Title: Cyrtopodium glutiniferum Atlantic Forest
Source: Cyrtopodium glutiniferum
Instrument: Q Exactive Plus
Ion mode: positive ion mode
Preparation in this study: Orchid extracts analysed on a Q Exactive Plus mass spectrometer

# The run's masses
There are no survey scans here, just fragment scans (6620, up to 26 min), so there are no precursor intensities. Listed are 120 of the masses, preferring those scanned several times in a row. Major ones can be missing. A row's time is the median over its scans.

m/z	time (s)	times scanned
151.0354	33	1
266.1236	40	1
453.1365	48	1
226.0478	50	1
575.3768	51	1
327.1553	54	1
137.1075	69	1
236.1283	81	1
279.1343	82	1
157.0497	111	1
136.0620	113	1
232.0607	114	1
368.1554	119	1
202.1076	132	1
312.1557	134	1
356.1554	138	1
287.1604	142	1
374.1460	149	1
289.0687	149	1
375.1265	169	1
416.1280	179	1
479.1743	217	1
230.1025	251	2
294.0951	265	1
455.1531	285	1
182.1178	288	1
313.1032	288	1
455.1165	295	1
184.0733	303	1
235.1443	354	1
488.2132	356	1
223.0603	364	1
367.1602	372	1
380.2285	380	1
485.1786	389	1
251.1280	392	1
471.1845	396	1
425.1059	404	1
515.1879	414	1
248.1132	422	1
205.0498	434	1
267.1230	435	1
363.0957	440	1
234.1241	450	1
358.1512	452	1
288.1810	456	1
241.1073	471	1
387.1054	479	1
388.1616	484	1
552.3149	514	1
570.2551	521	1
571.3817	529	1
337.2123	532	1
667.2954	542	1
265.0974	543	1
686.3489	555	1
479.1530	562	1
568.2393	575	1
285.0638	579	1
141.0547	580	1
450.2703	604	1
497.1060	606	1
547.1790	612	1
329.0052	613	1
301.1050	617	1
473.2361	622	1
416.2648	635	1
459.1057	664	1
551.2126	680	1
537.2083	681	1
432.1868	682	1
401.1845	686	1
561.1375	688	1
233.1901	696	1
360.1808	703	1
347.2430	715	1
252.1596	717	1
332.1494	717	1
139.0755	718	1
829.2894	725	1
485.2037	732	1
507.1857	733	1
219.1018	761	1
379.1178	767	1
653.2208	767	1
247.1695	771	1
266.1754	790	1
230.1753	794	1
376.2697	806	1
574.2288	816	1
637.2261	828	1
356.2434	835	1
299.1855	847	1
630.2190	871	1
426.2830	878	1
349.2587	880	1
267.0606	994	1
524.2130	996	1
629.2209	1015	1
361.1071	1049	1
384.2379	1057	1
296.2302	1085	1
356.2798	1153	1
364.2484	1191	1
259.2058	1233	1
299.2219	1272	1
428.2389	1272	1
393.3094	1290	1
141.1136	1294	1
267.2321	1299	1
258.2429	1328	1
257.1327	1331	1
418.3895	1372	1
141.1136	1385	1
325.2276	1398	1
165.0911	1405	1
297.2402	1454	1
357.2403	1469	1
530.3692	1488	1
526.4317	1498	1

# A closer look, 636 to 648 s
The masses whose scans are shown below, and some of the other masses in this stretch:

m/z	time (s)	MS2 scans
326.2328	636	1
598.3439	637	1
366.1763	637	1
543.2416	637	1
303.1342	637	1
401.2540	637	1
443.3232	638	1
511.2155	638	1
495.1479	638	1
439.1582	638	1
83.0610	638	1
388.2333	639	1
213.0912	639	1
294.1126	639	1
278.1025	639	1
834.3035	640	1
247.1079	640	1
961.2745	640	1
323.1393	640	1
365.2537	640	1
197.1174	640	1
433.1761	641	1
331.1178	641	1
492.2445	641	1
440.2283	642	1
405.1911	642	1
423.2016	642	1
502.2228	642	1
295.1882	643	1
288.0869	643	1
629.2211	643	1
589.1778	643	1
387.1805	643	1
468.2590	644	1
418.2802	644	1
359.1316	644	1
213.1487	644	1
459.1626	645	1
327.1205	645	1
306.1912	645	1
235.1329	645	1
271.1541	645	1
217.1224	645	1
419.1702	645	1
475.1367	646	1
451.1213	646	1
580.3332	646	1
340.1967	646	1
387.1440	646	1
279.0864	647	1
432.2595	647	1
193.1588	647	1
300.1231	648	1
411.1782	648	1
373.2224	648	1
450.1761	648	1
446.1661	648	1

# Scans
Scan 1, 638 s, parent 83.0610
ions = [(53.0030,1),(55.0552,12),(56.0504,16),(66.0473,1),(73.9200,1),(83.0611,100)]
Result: Likely formula C4H6N2 ([M+H]+, ion C4H7N2+).
Annotated peaks:
56.0504: C3H6N+
83.0611: precursor
Possible structures for C4H6N2 [M+H]+ (probability):
Fomepizole, Cc1cn[nH]c1, p=0.12
4-methylimidazole, Cc1cnc[nH]1, p=0.06
1-Methylimidazole, Cn1ccnc1, p=0.05
2-Methylimidazole, Cc1ncc[nH]1, p=0.04
not listed, p=0.73

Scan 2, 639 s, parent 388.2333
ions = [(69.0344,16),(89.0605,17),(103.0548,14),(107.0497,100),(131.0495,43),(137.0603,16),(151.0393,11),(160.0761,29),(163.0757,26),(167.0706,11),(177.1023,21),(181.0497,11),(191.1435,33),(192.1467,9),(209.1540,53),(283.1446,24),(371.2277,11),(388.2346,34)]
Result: Best ion formula, uncertain: C19H34NO7+.
Annotated peaks:
69.0344: C4H5O+
89.0605: C4H9O2+
103.0548: C8H7+
107.0497: C7H7O+
131.0495: C9H7O+
137.0603: C8H9O2+
151.0393: C8H7O3+
160.0761: C10H10NO+
163.0757: C10H11O2+
167.0706: C9H11O3+
181.0497: C9H9O4+
191.1435: C13H19O+
209.1540: C13H21O2+
388.2346: precursor

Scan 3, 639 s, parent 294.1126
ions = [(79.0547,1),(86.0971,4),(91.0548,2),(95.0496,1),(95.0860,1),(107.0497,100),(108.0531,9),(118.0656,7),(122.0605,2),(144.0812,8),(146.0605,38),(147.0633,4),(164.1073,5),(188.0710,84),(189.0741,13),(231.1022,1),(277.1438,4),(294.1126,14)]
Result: Best ion formula, uncertain: C18H16NO3+.
Annotated peaks:
107.0497: C7H7O+
118.0656: C8H8N+
144.0812: C10H10N+
146.0605: C9H8NO+
188.0710: C11H10NO2+
294.1126: precursor

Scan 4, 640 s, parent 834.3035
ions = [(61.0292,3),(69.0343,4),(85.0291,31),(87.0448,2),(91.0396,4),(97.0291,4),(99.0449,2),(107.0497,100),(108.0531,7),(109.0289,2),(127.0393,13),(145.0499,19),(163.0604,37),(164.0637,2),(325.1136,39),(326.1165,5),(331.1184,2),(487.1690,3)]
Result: Best ion formula, uncertain: C36H52NO21+.
Annotated peaks:
85.0291: C4H5O2+
107.0497: C7H7O+
127.0393: C6H7O3+
145.0499: C6H9O4+
163.0604: C6H11O5+
325.1136: C12H21O10+

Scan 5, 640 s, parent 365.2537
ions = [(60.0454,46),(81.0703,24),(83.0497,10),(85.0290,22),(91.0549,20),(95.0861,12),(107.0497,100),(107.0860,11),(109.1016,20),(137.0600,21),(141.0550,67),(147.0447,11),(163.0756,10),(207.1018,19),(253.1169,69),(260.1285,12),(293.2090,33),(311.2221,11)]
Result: Likely formula C18H36O7 ([M+H]+, ion C18H37O7+). Likely class: Fatty Acyls. This scan alone may not settle the call.
Annotated peaks:
81.0703: C6H9+
83.0497: C5H7O+
85.0290: C4H5O2+
91.0549: C7H7+
95.0861: C7H11+
107.0497: C7H7O+
107.0860: C8H11+
109.1016: C8H13+
137.0600: C8H9O2+
141.0550: C7H9O3+
147.0447: C9H7O2+
163.0756: C10H11O2+
311.2221: C18H31O4+

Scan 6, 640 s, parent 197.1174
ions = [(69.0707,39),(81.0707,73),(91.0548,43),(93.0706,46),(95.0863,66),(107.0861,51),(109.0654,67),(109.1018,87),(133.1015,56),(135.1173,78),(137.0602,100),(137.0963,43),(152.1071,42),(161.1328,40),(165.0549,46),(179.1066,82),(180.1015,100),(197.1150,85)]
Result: Mass differences fit H2O to 179.1066, C2H4O2 to 137.0963, CH2O2 + H2O to 133.1015. Small ions: 152.1071 C9H14NO+, 137.0963 C9H13O+, 137.0602 C8H9O2+, 135.1173 C10H15+, 133.1015 C10H13+, 109.1018 C8H13+, 109.0654 C7H9O+, 107.0861 C8H11+, 95.0863 C7H11+, 93.0706 C7H9+, 91.0548 C7H7+, 81.0707 C6H9+.

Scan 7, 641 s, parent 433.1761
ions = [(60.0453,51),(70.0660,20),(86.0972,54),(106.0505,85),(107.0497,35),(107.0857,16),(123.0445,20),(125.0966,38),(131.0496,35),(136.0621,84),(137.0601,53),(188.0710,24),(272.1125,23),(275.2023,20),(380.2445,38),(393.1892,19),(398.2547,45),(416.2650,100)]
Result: Likely formula C25H24N2O5 ([M+H]+, ion C25H25N2O5+). This scan alone may not settle the call.
Annotated peaks:
60.0453: C2H6NO+
70.0660: C4H8N+
86.0972: C5H12N+
106.0505: C3H8NO3+
107.0497: C7H7O+
107.0857: C8H11+
123.0445: C7H7O2+
125.0966: C8H13O+
131.0496: C9H7O+
137.0601: C8H9O2+
188.0710: C11H10NO2+

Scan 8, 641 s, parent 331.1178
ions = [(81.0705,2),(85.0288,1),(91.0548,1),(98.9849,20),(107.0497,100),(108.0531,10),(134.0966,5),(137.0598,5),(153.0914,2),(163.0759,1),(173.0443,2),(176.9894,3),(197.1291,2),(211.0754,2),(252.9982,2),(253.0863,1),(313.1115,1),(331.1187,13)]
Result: Best ion formula, uncertain: C18H19O6+.
Annotated peaks:
107.0497: C7H7O+
137.0598: C8H9O2+
331.1187: precursor

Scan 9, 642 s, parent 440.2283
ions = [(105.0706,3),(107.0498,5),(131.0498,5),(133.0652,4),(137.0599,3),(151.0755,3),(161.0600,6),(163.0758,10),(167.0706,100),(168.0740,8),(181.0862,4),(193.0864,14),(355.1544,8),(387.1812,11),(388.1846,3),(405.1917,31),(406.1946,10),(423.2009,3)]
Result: [M+NH4]+ of C22H30O8; best candidate, uncertain: 5,5'-Dimethoxysecoisolariciresinol, COc1cc(CC(CO)C(CO)Cc2cc(OC)c(O)c(OC)c2)cc(OC)c1O. Likely class: Dibenzylbutane lignans.
Annotated peaks:
107.0498: C7H7O+
131.0498: C9H7O+
133.0652: C9H9O+
161.0600: C10H9O2+
163.0758: C10H11O2+
167.0706: C9H11O3+
181.0862: C10H13O3+
193.0864: C11H13O3+
387.1812: C22H27O6+
405.1917: C22H29O7+
Possible structures for C22H30O8 [M+NH4]+ (probability):
5,5'-Dimethoxysecoisolariciresinol, COc1cc(CC(CO)C(CO)Cc2cc(OC)c(O)c(OC)c2)cc(OC)c1O, p=0.52
not listed, p=0.48

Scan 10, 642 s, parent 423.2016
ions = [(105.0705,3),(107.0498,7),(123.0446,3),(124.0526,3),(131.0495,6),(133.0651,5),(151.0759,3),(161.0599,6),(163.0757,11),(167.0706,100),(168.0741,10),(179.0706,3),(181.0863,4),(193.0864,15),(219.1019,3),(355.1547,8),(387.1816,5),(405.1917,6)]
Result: Appears at about the same time as scan 9, and together they fit one molecule, C22H30O8, as [M+NH4]+ there and [M+H]+ here. [M+H]+ of C22H30O8; best candidate, uncertain: 5,5'-Dimethoxysecoisolariciresinol, COc1cc(CC(CO)C(CO)Cc2cc(OC)c(O)c(OC)c2)cc(OC)c1O. Likely class: Dibenzylbutane lignans.
Annotated peaks:
107.0498: C7H7O+
131.0495: C9H7O+
133.0651: C9H9O+
161.0599: C10H9O2+
163.0757: C10H11O2+
167.0706: C9H11O3+
193.0864: C11H13O3+
355.1547: C21H23O5+
387.1816: C22H27O6+
405.1917: C22H29O7+
Possible structures for C22H30O8 [M+H]+ (probability):
5,5'-Dimethoxysecoisolariciresinol, COc1cc(CC(CO)C(CO)Cc2cc(OC)c(O)c(OC)c2)cc(OC)c1O, p=0.57
not listed, p=0.43

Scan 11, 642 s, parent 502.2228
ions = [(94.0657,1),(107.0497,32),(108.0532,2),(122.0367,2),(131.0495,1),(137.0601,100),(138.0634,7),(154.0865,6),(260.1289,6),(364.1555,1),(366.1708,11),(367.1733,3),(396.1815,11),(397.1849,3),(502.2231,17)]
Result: Candidate ion formulas, none certain: C30H32NO6+ 0.87. The first would be C30H31NO6 as [M+H]+. Assuming C30H32NO6+: peaks explained: 396.1815 C23H26NO5+, 366.1708 C22H24NO4+, 260.1289 C15H18NO3+, 154.0865 C8H12NO2+, 137.0601 C8H9O2+, 107.0497 C7H7O+.

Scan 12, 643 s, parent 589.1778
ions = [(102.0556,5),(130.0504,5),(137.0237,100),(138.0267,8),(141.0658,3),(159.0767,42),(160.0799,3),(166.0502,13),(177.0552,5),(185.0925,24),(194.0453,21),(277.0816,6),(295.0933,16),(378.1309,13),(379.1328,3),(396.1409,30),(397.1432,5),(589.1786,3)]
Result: Likely formula C26H28N4O12 ([M+H]+, ion C26H29N4O12+).
Annotated peaks:
102.0556: C4H8NO2+
130.0504: C5H8NO3+
137.0237: C7H5O3+
159.0767: C6H11N2O3+
166.0502: C8H8NO3+
177.0552: C10H9O3+
185.0925: C8H13N2O3+
194.0453: C9H8NO4+
295.0933: C13H15N2O6+
378.1309: C17H20N3O7+
396.1409: C17H22N3O8+
589.1786: precursor

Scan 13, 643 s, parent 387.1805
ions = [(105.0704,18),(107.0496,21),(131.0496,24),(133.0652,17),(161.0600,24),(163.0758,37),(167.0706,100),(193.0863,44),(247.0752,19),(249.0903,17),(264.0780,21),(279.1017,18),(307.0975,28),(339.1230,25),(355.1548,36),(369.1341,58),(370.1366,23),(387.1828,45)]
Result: Elutes with scan 9, and the two masses fit one molecule, C22H30O8, as [M+NH4]+ there and [M+H-2H2O]+ here. So this ion is probably C22H27O6+.
Annotated peaks:
105.0704: C8H9+
107.0496: C7H7O+
131.0496: C9H7O+
133.0652: C9H9O+
161.0600: C10H9O2+
163.0758: C10H11O2+
167.0706: C9H11O3+
193.0863: C11H13O3+
307.0975: C19H15O4+
355.1548: C21H23O5+
387.1828: precursor

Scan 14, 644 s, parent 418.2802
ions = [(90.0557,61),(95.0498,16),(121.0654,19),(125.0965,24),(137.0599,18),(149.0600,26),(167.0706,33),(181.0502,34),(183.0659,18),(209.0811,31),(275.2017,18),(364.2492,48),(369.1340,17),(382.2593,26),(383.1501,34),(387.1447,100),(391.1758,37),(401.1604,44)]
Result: The ion is C21H40NO7+. This scan alone may not settle the call.
Annotated peaks:
95.0498: C6H7O+
121.0654: C8H9O+
125.0965: C8H13O+
137.0599: C8H9O2+
149.0600: C9H9O2+
167.0706: C9H11O3+
181.0502: C9H9O4+
183.0659: C9H11O4+
209.0811: C11H13O4+
275.2017: C18H27O2+
364.2492: C21H34NO4+
382.2593: C21H36NO5+

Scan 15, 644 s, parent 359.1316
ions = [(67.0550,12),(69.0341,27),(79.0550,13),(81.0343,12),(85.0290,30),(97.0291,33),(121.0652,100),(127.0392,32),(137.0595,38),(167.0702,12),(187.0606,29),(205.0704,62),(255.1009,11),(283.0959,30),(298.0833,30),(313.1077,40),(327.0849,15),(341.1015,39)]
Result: Small ions: 127.0392 C6H7O3+, 121.0652 C8H9O+, 97.0291 C5H5O2+, 85.0290 C4H5O2+, 81.0343 C5H5O+, 69.0341 C4H5O+, 67.0550 C5H7+.

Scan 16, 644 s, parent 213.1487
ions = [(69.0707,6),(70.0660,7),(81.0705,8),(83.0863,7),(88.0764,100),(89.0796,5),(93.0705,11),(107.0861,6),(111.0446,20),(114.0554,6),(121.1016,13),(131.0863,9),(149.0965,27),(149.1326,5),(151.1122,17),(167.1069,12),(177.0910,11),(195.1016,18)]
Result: Likely formula C12H20O3 ([M+H]+, ion C12H21O3+).

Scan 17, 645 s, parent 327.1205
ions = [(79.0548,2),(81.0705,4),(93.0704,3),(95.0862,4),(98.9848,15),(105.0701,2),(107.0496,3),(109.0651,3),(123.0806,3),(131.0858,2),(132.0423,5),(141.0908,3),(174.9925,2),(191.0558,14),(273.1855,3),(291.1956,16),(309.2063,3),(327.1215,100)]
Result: Small ions: 131.0858 C10H11+, 123.0806 C8H11O+, 109.0651 C7H9O+, 107.0496 C7H7O+, 105.0701 C8H9+, 95.0862 C7H11+, 93.0704 C7H9+, 81.0705 C6H9+, 79.0548 C6H7+.

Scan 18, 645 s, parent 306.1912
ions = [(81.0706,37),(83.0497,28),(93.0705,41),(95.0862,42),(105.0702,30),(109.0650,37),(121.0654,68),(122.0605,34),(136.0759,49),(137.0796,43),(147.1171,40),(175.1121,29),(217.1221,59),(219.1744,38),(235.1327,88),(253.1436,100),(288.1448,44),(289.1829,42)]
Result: Best ion formula, uncertain: C14H28NO6+.
Annotated peaks:
81.0706: C6H9+
83.0497: C5H7O+
93.0705: C7H9+
95.0862: C7H11+
105.0702: C8H9+
109.0650: C7H9O+
121.0654: C8H9O+
147.1171: C11H15+
175.1121: C12H15O+
253.1436: C14H21O4+

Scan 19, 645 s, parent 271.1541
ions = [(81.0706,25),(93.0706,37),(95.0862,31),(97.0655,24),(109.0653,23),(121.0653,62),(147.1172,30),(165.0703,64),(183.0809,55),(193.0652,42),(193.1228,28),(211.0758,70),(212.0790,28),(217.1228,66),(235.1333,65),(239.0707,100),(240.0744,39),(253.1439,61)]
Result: Likely formula C14H22O5 ([M+H]+, ion C14H23O5+).
Annotated peaks:
81.0706: C6H9+
93.0706: C7H9+
95.0862: C7H11+
97.0655: C6H9O+
109.0653: C7H9O+
121.0653: C8H9O+
147.1172: C11H15+
183.0809: C13H11O+
193.1228: C12H17O2+
217.1228: C14H17O2+
235.1333: C14H19O3+
253.1439: C14H21O4+

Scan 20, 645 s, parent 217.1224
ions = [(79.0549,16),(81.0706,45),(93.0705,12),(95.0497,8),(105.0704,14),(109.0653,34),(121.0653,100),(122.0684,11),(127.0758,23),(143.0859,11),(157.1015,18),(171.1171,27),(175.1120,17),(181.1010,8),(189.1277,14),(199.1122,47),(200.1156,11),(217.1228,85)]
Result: The ion is C14H17O2+.
Annotated peaks:
79.0549: C6H7+
81.0706: C6H9+
93.0705: C7H9+
95.0497: C6H7O+
105.0704: C8H9+
109.0653: C7H9O+
121.0653: C8H9O+
127.0758: C7H11O2+
143.0859: C11H11+
157.1015: C12H13+
171.1171: C13H15+
175.1120: C12H15O+
181.1010: C14H13+
189.1277: C13H17O+
199.1122: C14H15O+
217.1228: precursor

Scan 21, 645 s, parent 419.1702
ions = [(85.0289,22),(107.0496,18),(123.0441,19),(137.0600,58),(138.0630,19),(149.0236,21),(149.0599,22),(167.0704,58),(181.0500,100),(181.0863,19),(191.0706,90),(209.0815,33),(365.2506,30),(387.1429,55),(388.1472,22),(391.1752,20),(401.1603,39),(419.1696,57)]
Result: Likely formula C22H26O8 ([M+H]+, ion C22H27O8+).
Annotated peaks:
85.0289: C4H5O2+
107.0496: C7H7O+
123.0441: C7H7O2+
137.0600: C8H9O2+
149.0236: C8H5O3+
149.0599: C9H9O2+
167.0704: C9H11O3+
181.0500: C9H9O4+
181.0863: C10H13O3+
191.0706: C11H11O3+
209.0815: C11H13O4+
401.1603: C22H25O7+
419.1696: precursor
Possible structures for C22H26O8 [M+H]+ (probability):
syringaresinol, COc1cc(C2OCC3C(c4cc(OC)c(O)c(OC)c4)OCC23)cc(OC)c1O, p=0.23
not listed, p=0.77

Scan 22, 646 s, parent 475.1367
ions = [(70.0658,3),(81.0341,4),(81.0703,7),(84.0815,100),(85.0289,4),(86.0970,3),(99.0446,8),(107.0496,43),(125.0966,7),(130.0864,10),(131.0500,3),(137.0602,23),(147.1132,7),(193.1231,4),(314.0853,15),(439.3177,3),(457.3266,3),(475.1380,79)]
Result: Small ions: 147.1132 C6H15N2O2+, 137.0602 C8H9O2+, 130.0864 C6H12NO2+, 125.0966 C8H13O+, 107.0496 C7H7O+, 99.0446 C5H7O2+, 84.0815 C5H10N+, 81.0703 C6H9+.

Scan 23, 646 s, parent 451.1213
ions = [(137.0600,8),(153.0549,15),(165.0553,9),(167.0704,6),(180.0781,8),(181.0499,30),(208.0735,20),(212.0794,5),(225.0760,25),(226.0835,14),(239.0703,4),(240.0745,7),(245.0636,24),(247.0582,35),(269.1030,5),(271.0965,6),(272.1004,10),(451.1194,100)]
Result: Small ions: 153.0549 C8H9O3+.

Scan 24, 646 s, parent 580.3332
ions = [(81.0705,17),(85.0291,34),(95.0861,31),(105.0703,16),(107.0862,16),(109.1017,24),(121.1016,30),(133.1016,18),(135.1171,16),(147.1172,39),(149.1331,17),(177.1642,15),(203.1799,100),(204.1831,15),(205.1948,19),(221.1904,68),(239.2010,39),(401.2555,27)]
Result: Likely formula C27H46O12 ([M+NH4]+, ion C27H50NO12+).
Annotated peaks:
81.0705: C6H9+
85.0291: C4H5O2+
95.0861: C7H11+
105.0703: C8H9+
107.0862: C8H11+
109.1017: C8H13+
121.1016: C9H13+
133.1016: C10H13+
135.1171: C10H15+
147.1172: C11H15+
149.1331: C11H17+
177.1642: C13H21+
203.1799: C15H23+
221.1904: C15H25O+
239.2010: C15H27O2+
401.2555: C21H37O7+

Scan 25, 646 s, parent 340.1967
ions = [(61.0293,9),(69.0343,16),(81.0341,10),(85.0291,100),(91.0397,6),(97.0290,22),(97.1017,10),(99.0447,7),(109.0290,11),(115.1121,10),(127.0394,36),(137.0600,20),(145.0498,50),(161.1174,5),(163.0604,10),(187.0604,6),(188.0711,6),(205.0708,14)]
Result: Likely formula C14H26O8 ([M+NH4]+, ion C14H30NO8+). Likely class: Fatty Acyls.
Annotated peaks:
61.0293: C2H5O2+
69.0343: C4H5O+
81.0341: C5H5O+
85.0291: C4H5O2+
91.0397: C3H7O3+
97.0290: C5H5O2+
97.1017: C7H13+
99.0447: C5H7O2+
109.0290: C6H5O2+
115.1121: C7H15O+
127.0394: C6H7O3+
137.0600: C8H9O2+
145.0498: C6H9O4+
161.1174: C8H17O3+
163.0604: C6H11O5+
187.0604: C8H11O5+
Possible structures for C14H26O8 [M+NH4]+ (probability):
CCCCCCC(OC1OC(CO)C(O)C(O)C1O)C(=O)O (in silico), p=0.13
not listed, p=0.87

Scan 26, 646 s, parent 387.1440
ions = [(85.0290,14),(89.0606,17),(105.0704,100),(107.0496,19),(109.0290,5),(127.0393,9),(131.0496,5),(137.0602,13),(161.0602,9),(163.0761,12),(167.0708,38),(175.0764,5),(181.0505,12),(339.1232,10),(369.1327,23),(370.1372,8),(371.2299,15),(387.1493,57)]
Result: The ion is C21H23O7+.
Annotated peaks:
85.0290: C4H5O2+
89.0606: C4H9O2+
105.0704: C8H9+
107.0496: C7H7O+
109.0290: C6H5O2+
127.0393: C6H7O3+
131.0496: C9H7O+
137.0602: C8H9O2+
161.0602: C10H9O2+
163.0761: C10H11O2+
167.0708: C9H11O3+
175.0764: C11H11O2+
181.0505: C9H9O4+
339.1232: C20H19O5+
387.1493: precursor

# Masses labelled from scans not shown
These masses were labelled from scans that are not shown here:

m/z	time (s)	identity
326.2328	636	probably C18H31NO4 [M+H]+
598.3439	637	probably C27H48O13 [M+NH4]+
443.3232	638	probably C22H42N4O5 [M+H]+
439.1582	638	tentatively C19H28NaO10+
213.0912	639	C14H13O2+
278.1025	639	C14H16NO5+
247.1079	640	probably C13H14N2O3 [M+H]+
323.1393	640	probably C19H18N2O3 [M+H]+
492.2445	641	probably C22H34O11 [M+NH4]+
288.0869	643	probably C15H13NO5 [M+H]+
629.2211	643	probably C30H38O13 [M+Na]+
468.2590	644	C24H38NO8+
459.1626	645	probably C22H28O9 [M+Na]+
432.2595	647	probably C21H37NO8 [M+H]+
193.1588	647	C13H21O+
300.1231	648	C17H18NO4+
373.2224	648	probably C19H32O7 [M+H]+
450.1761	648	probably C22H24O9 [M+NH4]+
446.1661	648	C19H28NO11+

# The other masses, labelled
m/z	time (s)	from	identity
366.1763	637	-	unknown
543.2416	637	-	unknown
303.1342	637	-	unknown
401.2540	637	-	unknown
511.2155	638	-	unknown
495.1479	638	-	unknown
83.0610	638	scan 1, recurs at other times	probably C4H6N2 [M+H]+ (perhaps background, or a peak's tail)
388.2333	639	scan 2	tentatively C19H34NO7+
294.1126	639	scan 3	tentatively C18H16NO3+
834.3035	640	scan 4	tentatively C36H52NO21+
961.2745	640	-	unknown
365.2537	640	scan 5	probably C18H36O7 [M+H]+
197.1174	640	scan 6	unknown
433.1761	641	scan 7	probably C25H24N2O5 [M+H]+
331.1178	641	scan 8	tentatively C18H19O6+
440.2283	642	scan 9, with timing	probably [M+NH4]+ of the molecule that gives 423.2016 (tentatively 5,5'-Dimethoxysecoisolariciresinol)
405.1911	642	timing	probably [M+H-H2O]+ of the molecule that gives 423.2016 (tentatively 5,5'-Dimethoxysecoisolariciresinol)
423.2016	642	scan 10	tentatively 5,5'-Dimethoxysecoisolariciresinol, C22H30O8 [M+H]+
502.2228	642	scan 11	unknown
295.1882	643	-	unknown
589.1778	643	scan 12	probably C26H28N4O12 [M+H]+
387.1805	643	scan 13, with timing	probably [M+H-2H2O]+ of the molecule that gives 423.2016 (tentatively 5,5'-Dimethoxysecoisolariciresinol)
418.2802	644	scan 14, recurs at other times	probably C21H40NO7+ (perhaps background, or a peak's tail)
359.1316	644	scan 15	unknown
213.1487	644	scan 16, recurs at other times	probably C12H20O3 [M+H]+ (perhaps background, or a peak's tail)
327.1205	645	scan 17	unknown
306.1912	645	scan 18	tentatively C14H28NO6+
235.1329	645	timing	probably [M+H-2H2O]+ of the molecule that gives 271.1541 (C14H22O5)
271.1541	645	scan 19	probably C14H22O5 [M+H]+
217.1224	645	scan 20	C14H17O2+
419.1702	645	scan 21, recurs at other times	probably C22H26O8 [M+H]+ (perhaps background, or a peak's tail)
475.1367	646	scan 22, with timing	probably [M+K]+ of the molecule that gives 459.1626 (C22H28O9)
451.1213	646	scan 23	unknown
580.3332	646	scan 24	probably C27H46O12 [M+NH4]+
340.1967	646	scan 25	probably C14H26O8 [M+NH4]+
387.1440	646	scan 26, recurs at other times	C21H23O7+ (perhaps background, or a peak's tail)
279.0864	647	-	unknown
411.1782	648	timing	probably [M+K]+ of the molecule that gives 373.2224 (C19H32O7)

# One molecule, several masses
- At 642 s, 4 masses probably come from one molecule, tentatively 5,5'-Dimethoxysecoisolariciresinol (C22H30O8): 423.2016 [M+H]+, 440.2283 [M+NH4]+, 405.1911 [M+H-H2O]+ and 387.1805 [M+H-2H2O]+.
- At 645 s, 2 masses probably come from one molecule, C22H28O9: 459.1626 [M+Na]+ and 475.1367 [M+K]+.
- At 645 s, 2 masses probably come from one molecule, C14H22O5: 271.1541 [M+H]+ and 235.1329 [M+H-2H2O]+.
- At 648 s, 2 masses probably come from one molecule, C19H32O7: 373.2224 [M+H]+ and 411.1782 [M+K]+.